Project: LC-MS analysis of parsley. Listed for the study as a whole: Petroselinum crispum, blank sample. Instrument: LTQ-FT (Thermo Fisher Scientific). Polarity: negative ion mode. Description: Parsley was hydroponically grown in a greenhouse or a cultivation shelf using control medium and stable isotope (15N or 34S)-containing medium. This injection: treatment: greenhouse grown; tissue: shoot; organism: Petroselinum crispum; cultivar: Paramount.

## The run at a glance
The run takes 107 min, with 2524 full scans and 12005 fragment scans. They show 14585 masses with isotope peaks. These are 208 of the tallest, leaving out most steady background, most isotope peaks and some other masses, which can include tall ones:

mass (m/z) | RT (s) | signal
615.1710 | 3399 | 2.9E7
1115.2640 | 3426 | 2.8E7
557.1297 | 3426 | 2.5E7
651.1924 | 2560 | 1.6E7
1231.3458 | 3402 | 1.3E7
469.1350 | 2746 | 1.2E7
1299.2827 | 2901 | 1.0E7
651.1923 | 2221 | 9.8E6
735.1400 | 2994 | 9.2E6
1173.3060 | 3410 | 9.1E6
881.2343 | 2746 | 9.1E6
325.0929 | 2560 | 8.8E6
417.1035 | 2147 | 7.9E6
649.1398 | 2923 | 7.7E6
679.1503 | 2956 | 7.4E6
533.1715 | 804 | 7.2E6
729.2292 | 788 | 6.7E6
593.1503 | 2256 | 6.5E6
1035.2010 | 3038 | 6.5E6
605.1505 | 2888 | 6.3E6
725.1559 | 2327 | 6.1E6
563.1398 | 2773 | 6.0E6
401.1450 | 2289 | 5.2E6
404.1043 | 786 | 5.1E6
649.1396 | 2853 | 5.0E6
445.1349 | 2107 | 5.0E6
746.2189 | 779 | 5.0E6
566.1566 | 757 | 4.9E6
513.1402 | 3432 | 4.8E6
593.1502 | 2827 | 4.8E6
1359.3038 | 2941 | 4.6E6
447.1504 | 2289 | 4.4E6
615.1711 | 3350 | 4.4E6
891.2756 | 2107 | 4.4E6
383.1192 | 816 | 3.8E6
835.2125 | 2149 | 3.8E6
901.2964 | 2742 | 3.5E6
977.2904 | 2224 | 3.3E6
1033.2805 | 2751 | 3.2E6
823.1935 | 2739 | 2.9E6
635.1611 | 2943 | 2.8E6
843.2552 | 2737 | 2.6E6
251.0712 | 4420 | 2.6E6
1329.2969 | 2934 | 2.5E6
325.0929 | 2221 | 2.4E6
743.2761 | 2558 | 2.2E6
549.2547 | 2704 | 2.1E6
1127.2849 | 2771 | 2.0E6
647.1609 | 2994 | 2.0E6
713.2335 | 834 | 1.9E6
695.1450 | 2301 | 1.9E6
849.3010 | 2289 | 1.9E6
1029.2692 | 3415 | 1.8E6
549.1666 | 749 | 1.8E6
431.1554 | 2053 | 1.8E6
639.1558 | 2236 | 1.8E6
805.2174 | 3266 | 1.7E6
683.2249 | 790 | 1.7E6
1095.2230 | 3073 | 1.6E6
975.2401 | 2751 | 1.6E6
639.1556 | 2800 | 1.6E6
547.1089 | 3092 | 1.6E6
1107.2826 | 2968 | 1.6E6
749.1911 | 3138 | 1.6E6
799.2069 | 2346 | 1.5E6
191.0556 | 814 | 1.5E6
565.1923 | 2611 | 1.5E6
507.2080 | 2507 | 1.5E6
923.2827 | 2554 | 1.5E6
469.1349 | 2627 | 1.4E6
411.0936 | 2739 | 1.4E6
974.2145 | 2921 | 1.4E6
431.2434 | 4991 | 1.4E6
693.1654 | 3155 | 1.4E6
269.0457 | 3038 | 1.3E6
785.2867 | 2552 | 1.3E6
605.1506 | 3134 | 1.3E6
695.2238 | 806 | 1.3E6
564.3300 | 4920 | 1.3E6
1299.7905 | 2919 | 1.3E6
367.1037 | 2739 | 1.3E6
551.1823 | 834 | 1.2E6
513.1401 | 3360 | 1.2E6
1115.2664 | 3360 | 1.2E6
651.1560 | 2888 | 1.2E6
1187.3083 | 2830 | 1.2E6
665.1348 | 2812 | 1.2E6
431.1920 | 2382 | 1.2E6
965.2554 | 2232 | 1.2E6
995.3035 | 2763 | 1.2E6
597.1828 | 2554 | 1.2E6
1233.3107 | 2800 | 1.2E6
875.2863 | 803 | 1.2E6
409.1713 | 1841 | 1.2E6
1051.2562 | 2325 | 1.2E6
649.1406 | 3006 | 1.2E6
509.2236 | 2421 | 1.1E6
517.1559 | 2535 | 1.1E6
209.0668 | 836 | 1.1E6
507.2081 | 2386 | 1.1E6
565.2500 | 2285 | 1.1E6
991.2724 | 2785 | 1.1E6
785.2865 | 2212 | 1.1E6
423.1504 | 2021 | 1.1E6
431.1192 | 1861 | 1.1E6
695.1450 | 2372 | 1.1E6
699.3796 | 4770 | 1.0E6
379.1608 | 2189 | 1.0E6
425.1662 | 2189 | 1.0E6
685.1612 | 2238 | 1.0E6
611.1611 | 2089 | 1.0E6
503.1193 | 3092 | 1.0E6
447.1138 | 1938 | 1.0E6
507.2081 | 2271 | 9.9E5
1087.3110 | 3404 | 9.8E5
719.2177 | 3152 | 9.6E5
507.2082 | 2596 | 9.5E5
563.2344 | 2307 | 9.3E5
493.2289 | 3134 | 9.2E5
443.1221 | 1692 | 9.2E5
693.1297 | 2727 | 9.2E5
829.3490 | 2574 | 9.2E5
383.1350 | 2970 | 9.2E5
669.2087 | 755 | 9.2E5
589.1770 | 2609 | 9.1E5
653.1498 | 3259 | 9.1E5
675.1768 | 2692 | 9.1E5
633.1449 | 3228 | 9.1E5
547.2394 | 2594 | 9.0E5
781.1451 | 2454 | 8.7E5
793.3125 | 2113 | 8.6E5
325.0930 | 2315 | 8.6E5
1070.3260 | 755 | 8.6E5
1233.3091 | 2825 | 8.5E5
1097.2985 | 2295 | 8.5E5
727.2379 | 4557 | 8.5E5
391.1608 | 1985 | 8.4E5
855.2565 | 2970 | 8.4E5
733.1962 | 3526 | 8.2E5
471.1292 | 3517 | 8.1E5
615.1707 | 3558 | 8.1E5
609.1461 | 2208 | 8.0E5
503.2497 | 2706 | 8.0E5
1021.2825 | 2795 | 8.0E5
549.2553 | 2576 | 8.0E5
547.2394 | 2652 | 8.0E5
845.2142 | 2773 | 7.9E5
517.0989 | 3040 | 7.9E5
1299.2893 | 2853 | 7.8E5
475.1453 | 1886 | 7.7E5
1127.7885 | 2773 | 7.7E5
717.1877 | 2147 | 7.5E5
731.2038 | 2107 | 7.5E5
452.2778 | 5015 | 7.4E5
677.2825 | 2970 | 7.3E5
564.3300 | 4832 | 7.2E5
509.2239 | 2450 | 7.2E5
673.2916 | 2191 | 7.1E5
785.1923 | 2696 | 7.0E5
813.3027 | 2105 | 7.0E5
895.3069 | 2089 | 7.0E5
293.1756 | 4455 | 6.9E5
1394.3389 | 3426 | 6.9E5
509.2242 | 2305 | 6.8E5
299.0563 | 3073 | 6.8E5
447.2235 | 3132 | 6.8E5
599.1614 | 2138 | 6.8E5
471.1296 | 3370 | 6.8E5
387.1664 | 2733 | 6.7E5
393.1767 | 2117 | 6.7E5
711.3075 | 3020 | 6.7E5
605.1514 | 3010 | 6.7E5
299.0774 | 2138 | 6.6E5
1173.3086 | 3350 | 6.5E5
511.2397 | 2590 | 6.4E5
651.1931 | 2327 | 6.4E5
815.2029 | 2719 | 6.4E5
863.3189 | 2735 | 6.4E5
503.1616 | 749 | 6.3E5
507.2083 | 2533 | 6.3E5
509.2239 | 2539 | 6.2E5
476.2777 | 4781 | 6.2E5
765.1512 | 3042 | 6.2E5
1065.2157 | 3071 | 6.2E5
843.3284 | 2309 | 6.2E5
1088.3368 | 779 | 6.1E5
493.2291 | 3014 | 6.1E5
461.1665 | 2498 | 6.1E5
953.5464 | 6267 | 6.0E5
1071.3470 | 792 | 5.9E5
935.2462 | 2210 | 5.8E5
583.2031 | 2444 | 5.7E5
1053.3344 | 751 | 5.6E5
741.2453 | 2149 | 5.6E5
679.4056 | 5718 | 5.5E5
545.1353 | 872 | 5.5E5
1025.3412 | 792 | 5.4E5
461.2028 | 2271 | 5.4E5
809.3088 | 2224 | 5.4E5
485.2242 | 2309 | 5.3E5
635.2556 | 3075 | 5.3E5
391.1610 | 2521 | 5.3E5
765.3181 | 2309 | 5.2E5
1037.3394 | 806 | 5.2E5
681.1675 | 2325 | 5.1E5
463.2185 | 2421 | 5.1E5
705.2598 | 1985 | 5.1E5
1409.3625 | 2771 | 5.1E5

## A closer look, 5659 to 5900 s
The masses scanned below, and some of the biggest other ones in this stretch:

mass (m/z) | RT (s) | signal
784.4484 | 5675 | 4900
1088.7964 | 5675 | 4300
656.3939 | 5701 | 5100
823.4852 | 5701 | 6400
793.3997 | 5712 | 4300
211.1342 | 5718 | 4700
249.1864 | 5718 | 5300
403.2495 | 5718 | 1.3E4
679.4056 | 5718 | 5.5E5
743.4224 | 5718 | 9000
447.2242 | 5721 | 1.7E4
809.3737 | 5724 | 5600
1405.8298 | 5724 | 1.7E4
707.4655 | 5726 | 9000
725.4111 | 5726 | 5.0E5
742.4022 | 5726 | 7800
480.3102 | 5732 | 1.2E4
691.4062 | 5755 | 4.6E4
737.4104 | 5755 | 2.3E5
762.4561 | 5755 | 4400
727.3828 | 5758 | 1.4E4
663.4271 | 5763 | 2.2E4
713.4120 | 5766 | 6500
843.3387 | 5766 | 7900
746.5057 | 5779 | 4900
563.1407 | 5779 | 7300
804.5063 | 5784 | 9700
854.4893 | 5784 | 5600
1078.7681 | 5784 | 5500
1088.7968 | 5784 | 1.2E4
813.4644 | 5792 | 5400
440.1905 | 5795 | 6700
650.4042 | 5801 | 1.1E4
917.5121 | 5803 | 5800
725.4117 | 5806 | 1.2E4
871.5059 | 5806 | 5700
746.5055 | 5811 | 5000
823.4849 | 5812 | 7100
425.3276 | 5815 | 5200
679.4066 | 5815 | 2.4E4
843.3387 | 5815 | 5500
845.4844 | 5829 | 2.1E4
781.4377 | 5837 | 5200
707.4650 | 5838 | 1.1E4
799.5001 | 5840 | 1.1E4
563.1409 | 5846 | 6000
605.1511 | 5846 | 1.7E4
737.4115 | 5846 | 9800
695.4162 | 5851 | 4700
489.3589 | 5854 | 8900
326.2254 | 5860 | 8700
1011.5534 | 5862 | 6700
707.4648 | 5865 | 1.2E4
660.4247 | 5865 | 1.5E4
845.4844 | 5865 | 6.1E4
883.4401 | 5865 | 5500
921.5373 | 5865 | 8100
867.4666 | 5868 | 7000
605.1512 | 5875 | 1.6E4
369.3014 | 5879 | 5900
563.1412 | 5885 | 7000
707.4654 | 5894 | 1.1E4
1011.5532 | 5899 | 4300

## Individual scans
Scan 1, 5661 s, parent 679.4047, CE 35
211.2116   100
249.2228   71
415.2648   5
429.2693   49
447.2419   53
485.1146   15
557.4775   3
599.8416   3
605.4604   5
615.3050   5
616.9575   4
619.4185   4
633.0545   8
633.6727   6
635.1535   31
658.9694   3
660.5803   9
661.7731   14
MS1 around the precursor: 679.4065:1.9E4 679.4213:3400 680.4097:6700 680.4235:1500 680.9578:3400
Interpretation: Best ion formula, uncertain: C37H59O11-.

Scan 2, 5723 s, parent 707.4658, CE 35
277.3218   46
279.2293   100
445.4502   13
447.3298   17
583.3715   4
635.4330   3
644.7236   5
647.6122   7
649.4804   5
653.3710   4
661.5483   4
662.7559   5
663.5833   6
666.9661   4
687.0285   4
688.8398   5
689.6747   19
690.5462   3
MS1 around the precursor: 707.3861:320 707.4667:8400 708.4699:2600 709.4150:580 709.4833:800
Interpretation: Best ion formula, uncertain: C40H68O8P-. Some main peaks are unassigned, so the spectrum may be mixed.

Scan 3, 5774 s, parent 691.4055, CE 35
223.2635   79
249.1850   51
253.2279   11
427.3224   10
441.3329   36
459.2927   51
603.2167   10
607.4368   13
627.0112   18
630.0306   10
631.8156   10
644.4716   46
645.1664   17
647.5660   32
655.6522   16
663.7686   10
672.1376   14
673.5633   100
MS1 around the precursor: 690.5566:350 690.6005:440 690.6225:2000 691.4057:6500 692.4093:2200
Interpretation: Best ion formula, uncertain: C38H59O11-. A better scan would help confirm this. Some main peaks are unassigned, so the spectrum may be mixed.

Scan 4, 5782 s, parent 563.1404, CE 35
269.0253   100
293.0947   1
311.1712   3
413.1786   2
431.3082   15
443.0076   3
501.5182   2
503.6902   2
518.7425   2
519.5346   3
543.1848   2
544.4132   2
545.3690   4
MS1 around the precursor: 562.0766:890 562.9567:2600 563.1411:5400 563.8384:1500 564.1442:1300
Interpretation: Best ion formula, uncertain: C26H27O14-. A better scan would help confirm this. The spectrum may be mixed.

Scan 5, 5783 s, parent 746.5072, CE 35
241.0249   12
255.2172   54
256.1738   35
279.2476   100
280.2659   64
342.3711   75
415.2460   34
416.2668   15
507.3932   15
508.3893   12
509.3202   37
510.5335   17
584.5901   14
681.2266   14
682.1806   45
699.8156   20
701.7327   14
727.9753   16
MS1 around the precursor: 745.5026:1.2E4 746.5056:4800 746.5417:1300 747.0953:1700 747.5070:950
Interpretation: Best ion formula, uncertain: C40H74O10P-. What was isolated is the M+1 isotope of that ion.

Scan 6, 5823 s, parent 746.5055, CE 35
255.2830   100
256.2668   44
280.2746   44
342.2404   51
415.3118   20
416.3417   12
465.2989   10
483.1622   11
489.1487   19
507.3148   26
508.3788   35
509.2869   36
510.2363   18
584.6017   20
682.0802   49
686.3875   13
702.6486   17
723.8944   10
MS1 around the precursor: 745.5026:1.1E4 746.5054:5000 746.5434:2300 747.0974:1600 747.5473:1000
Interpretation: Best ion formula, uncertain: C40H74O10P-. What was isolated is the M+1 isotope of that ion.

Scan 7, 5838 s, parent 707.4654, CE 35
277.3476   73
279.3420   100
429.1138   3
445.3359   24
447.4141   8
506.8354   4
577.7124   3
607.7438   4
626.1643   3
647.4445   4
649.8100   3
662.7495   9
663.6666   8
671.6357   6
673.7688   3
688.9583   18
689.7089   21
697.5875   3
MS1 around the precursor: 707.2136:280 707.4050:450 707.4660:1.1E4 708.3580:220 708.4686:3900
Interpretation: Best ion formula, uncertain: C40H68O8P-. A better scan would help confirm this. Some main peaks are unassigned, so the spectrum may be mixed.

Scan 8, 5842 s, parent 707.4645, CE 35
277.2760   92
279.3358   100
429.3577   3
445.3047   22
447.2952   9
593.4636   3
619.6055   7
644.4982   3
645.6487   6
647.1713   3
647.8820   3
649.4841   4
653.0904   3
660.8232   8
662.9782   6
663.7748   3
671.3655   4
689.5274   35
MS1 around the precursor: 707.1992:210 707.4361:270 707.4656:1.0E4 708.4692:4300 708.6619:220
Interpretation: Best ion formula, uncertain: C38H69NaO8P-. Another ion of the same compound would help confirm this. Some main peaks are unassigned, so the spectrum may be mixed.

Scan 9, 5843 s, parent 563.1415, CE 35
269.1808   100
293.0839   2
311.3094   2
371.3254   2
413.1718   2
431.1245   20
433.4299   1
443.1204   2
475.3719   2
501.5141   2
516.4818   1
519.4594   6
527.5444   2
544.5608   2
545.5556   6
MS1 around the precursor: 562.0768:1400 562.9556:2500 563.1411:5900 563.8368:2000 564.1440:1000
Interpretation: The ion is C26H27O14-. A better scan would help confirm this. Some main peaks are unassigned, so the spectrum may be mixed. The spectrum may be mixed.

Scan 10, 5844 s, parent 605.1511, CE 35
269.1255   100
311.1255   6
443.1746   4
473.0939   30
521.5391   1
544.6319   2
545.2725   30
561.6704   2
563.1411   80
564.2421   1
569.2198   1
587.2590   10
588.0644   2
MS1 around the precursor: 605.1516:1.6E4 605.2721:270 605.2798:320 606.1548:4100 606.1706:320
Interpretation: Best ion formula, uncertain: C28H29O15-. A better scan would help confirm this.

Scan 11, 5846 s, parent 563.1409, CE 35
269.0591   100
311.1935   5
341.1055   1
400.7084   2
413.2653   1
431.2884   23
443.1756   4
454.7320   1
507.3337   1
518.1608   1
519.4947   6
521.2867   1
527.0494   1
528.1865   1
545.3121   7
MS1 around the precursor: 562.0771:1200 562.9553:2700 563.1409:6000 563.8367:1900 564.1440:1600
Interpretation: The ion is C26H27O14-. A better scan would help confirm this. The spectrum may be mixed.

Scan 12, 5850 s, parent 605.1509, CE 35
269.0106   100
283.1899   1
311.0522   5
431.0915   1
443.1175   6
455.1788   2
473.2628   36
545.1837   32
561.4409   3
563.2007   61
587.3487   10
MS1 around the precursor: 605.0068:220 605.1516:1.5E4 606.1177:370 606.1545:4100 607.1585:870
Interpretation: Best ion formula, uncertain: C28H29O15-. A better scan would help confirm this. Some main peaks are unassigned, so the spectrum may be mixed.

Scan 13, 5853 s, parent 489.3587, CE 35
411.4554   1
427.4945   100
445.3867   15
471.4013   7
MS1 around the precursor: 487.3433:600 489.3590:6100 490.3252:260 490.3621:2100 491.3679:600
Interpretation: Best ion formula, uncertain: C30H49O5-. A better scan would help confirm this. Some main peaks are unassigned, so the spectrum may be mixed.

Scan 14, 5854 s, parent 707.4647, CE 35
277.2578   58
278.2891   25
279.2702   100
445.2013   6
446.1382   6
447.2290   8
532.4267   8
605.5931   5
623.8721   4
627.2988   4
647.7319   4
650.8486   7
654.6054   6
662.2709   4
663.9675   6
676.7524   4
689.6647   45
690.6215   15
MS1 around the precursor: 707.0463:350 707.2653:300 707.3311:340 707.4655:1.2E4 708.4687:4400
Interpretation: Best ion formula, uncertain: C40H68O8P-. A better scan would help confirm this. Some main peaks are unassigned, so the spectrum may be mixed.

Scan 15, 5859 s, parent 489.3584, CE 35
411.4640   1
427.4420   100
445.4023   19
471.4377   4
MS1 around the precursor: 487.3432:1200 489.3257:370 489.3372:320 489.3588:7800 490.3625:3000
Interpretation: Best ion formula, uncertain: C30H49O5-. A better scan would help confirm this. Some main peaks are unassigned, so the spectrum may be mixed.

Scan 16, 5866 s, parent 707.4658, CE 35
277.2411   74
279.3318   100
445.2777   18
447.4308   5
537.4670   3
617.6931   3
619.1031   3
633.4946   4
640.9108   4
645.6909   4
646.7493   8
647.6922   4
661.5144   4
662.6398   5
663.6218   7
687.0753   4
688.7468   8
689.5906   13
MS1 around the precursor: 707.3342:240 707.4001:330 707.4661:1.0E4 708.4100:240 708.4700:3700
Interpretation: Best ion formula, uncertain: C40H68O8P-. A better scan would help confirm this. Some main peaks are unassigned, so the spectrum may be mixed.

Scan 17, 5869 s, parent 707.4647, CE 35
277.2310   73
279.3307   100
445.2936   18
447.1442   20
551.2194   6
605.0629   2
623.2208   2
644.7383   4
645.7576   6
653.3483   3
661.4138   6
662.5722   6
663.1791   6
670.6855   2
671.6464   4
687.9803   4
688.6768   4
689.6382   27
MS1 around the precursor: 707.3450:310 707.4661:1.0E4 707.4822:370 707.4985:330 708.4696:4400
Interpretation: Best ion formula, uncertain: C40H68O8P-. A better scan would help confirm this. Some main peaks are unassigned, so the spectrum may be mixed.

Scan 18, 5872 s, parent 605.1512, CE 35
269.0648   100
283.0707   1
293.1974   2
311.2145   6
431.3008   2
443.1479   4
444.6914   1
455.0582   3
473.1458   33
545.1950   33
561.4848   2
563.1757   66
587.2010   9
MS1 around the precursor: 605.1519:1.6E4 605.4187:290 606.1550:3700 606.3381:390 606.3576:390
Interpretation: Best ion formula, uncertain: C28H29O15-.

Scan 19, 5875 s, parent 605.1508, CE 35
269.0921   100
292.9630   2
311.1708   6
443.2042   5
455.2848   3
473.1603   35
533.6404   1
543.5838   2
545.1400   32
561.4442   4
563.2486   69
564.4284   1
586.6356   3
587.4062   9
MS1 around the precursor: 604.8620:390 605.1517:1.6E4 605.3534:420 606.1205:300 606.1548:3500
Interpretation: Best ion formula, uncertain: C28H29O15-. A better scan would help confirm this. Some main peaks are unassigned, so the spectrum may be mixed.

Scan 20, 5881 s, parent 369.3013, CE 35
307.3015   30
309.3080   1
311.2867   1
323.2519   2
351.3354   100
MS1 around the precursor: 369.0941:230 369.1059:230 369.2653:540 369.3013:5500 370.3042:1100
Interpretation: Best ion formula, uncertain: C22H41O4-. Some main peaks are unassigned, so the spectrum may be mixed.

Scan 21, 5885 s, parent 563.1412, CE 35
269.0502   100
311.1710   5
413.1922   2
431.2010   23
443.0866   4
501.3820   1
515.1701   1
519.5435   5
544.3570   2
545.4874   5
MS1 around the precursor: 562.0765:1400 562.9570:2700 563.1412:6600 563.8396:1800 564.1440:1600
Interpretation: Likely formula C26H28O14 ([M-H]-, ion C26H27O14-). A better scan would help confirm this.
Assigned peaks:
m/z 269.0502 C8H13O10-
Possible structures for C26H28O14 [M-H]- (probability):
Apiin, O=c1cc(-c2ccc(O)cc2)oc2cc(OC3OC(CO)C(O)C(O)C3OC3OCC(O)(CO)C3O)cc(O)c12 0.18
7-O-[beta-arabinopyranosyl-(1->6)-glucosyl]apigenin, O=c1cc(-c2ccc(O)cc2)oc2cc(OC3OC(COC4OCC(O)C(O)C4O)C(O)C(O)C3O)cc(O)c12 0.03
none of these 0.79

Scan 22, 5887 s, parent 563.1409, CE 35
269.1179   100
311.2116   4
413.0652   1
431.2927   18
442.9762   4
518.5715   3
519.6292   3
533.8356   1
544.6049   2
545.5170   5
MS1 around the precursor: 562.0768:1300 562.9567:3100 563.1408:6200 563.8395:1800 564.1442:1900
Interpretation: Best ion formula, uncertain: C26H27O14-. The spectrum may be mixed.
Assigned peaks:
m/z 269.1179 C17H17O3-
Possible structures for C26H28O14 [M-H]- (probability):
Schaftoside, O=c1cc(-c2ccc(O)cc2)oc2c(C3OCC(O)C(O)C3O)c(O)c(C3OC(CO)C(O)C(O)C3O)c(O)c12 0.27
none of these 0.73

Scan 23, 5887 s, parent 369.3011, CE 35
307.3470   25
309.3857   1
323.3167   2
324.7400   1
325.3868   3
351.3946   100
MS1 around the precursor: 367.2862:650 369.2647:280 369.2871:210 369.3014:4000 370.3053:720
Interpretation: Best ion formula, uncertain: C22H41O4-. A better scan would help confirm this. Some main peaks are unassigned, so the spectrum may be mixed.

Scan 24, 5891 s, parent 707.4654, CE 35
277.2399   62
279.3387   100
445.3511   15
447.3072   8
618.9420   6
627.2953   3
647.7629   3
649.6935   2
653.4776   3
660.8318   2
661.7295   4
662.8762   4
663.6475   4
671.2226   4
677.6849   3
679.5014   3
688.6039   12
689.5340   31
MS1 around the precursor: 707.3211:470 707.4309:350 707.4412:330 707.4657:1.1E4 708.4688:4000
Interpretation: Best ion formula, uncertain: C40H68O8P-. A better scan would help confirm this. Some main peaks are unassigned, so the spectrum may be mixed.

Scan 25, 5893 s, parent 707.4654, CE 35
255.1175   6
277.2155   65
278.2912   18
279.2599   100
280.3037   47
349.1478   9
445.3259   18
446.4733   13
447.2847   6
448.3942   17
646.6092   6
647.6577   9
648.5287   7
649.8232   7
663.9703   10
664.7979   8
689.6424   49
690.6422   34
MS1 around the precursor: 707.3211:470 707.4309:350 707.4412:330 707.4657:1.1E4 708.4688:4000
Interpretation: Best ion formula, uncertain: C40H68O8P-. Some main peaks are unassigned, so the spectrum may be mixed.

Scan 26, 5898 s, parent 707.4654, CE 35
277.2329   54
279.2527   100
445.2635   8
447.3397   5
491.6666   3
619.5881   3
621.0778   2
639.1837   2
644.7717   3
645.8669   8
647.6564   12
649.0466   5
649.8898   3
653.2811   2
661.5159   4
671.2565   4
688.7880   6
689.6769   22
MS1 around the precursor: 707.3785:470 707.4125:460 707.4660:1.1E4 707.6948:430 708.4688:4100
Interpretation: Best ion formula, uncertain: C40H68O8P-. A better scan would help confirm this. Some main peaks are unassigned, so the spectrum may be mixed.

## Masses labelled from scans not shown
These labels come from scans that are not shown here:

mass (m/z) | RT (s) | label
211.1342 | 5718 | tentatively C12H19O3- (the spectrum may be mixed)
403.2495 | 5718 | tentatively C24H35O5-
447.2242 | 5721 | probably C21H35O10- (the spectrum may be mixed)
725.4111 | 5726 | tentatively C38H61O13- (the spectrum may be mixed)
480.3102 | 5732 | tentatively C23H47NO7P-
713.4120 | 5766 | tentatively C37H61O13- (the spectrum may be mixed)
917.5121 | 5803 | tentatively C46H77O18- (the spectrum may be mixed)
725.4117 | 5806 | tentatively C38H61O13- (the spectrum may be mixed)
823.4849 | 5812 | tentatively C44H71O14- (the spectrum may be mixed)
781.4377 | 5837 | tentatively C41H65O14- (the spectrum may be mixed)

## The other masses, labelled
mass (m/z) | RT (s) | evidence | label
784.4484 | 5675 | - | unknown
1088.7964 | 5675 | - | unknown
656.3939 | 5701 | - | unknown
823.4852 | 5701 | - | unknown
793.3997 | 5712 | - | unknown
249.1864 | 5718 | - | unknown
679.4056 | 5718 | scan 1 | tentatively C37H59O11-
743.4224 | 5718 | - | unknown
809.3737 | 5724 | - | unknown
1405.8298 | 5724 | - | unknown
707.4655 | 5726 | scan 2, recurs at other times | tentatively C40H68O8P- (the spectrum may be mixed) (perhaps background, or a peak's tail)
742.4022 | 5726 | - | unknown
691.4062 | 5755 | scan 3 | tentatively C38H59O11- (the spectrum may be mixed), which with 737.4104 and 727.3828 fits [M-H]- of C38H60O11
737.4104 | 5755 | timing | probably [M+HCOO]- of the molecule that gives 691.4062 (tentatively C38H60O11)
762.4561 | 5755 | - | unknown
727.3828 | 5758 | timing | probably [M+Cl]- of the molecule that gives 691.4062 (tentatively C38H60O11)
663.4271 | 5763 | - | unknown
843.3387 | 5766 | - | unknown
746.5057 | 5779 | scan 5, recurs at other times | perhaps an isotope peak of C40H74O10P- (perhaps background, or a peak's tail)
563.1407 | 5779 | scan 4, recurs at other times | tentatively C26H27O14- (the spectrum may be mixed) (perhaps background, or a peak's tail)
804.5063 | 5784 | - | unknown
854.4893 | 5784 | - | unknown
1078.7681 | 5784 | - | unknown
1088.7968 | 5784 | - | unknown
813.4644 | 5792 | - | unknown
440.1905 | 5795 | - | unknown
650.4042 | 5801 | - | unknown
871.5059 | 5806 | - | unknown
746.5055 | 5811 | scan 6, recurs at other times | perhaps an isotope peak of C40H74O10P- (perhaps background, or a peak's tail)
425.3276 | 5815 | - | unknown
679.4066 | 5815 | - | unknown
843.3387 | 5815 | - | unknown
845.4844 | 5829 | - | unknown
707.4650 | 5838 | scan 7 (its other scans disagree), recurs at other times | tentatively C40H68O8P- (the spectrum may be mixed) (perhaps background, or a peak's tail)
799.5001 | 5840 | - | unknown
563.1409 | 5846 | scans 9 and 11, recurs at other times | probably C26H27O14- (the spectrum may be mixed) (perhaps background, or a peak's tail)
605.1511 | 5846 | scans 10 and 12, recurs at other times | tentatively C28H29O15- (perhaps background, or a peak's tail)
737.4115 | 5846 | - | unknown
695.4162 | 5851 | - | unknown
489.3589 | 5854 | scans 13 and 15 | tentatively C30H49O5- (the spectrum may be mixed)
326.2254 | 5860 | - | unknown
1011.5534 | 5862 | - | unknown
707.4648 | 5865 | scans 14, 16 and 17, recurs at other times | tentatively C40H68O8P- (the spectrum may be mixed) (perhaps background, or a peak's tail)
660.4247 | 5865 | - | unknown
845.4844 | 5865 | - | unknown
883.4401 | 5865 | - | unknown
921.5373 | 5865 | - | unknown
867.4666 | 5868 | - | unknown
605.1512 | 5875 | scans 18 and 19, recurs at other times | tentatively C28H29O15- (perhaps background, or a peak's tail)
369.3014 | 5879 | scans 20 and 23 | tentatively C22H41O4- (the spectrum may be mixed)
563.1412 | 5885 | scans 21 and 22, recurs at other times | probably C26H28O14 [M-H]- (perhaps background, or a peak's tail)
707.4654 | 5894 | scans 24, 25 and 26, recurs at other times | tentatively C40H68O8P- (the spectrum may be mixed) (perhaps background, or a peak's tail)
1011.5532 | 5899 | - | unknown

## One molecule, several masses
- At 5755 s, 3 masses probably come from one molecule, C38H60O11: 691.4062 [M-H]-, 737.4104 [M+HCOO]- and 727.3828 [M+Cl]-.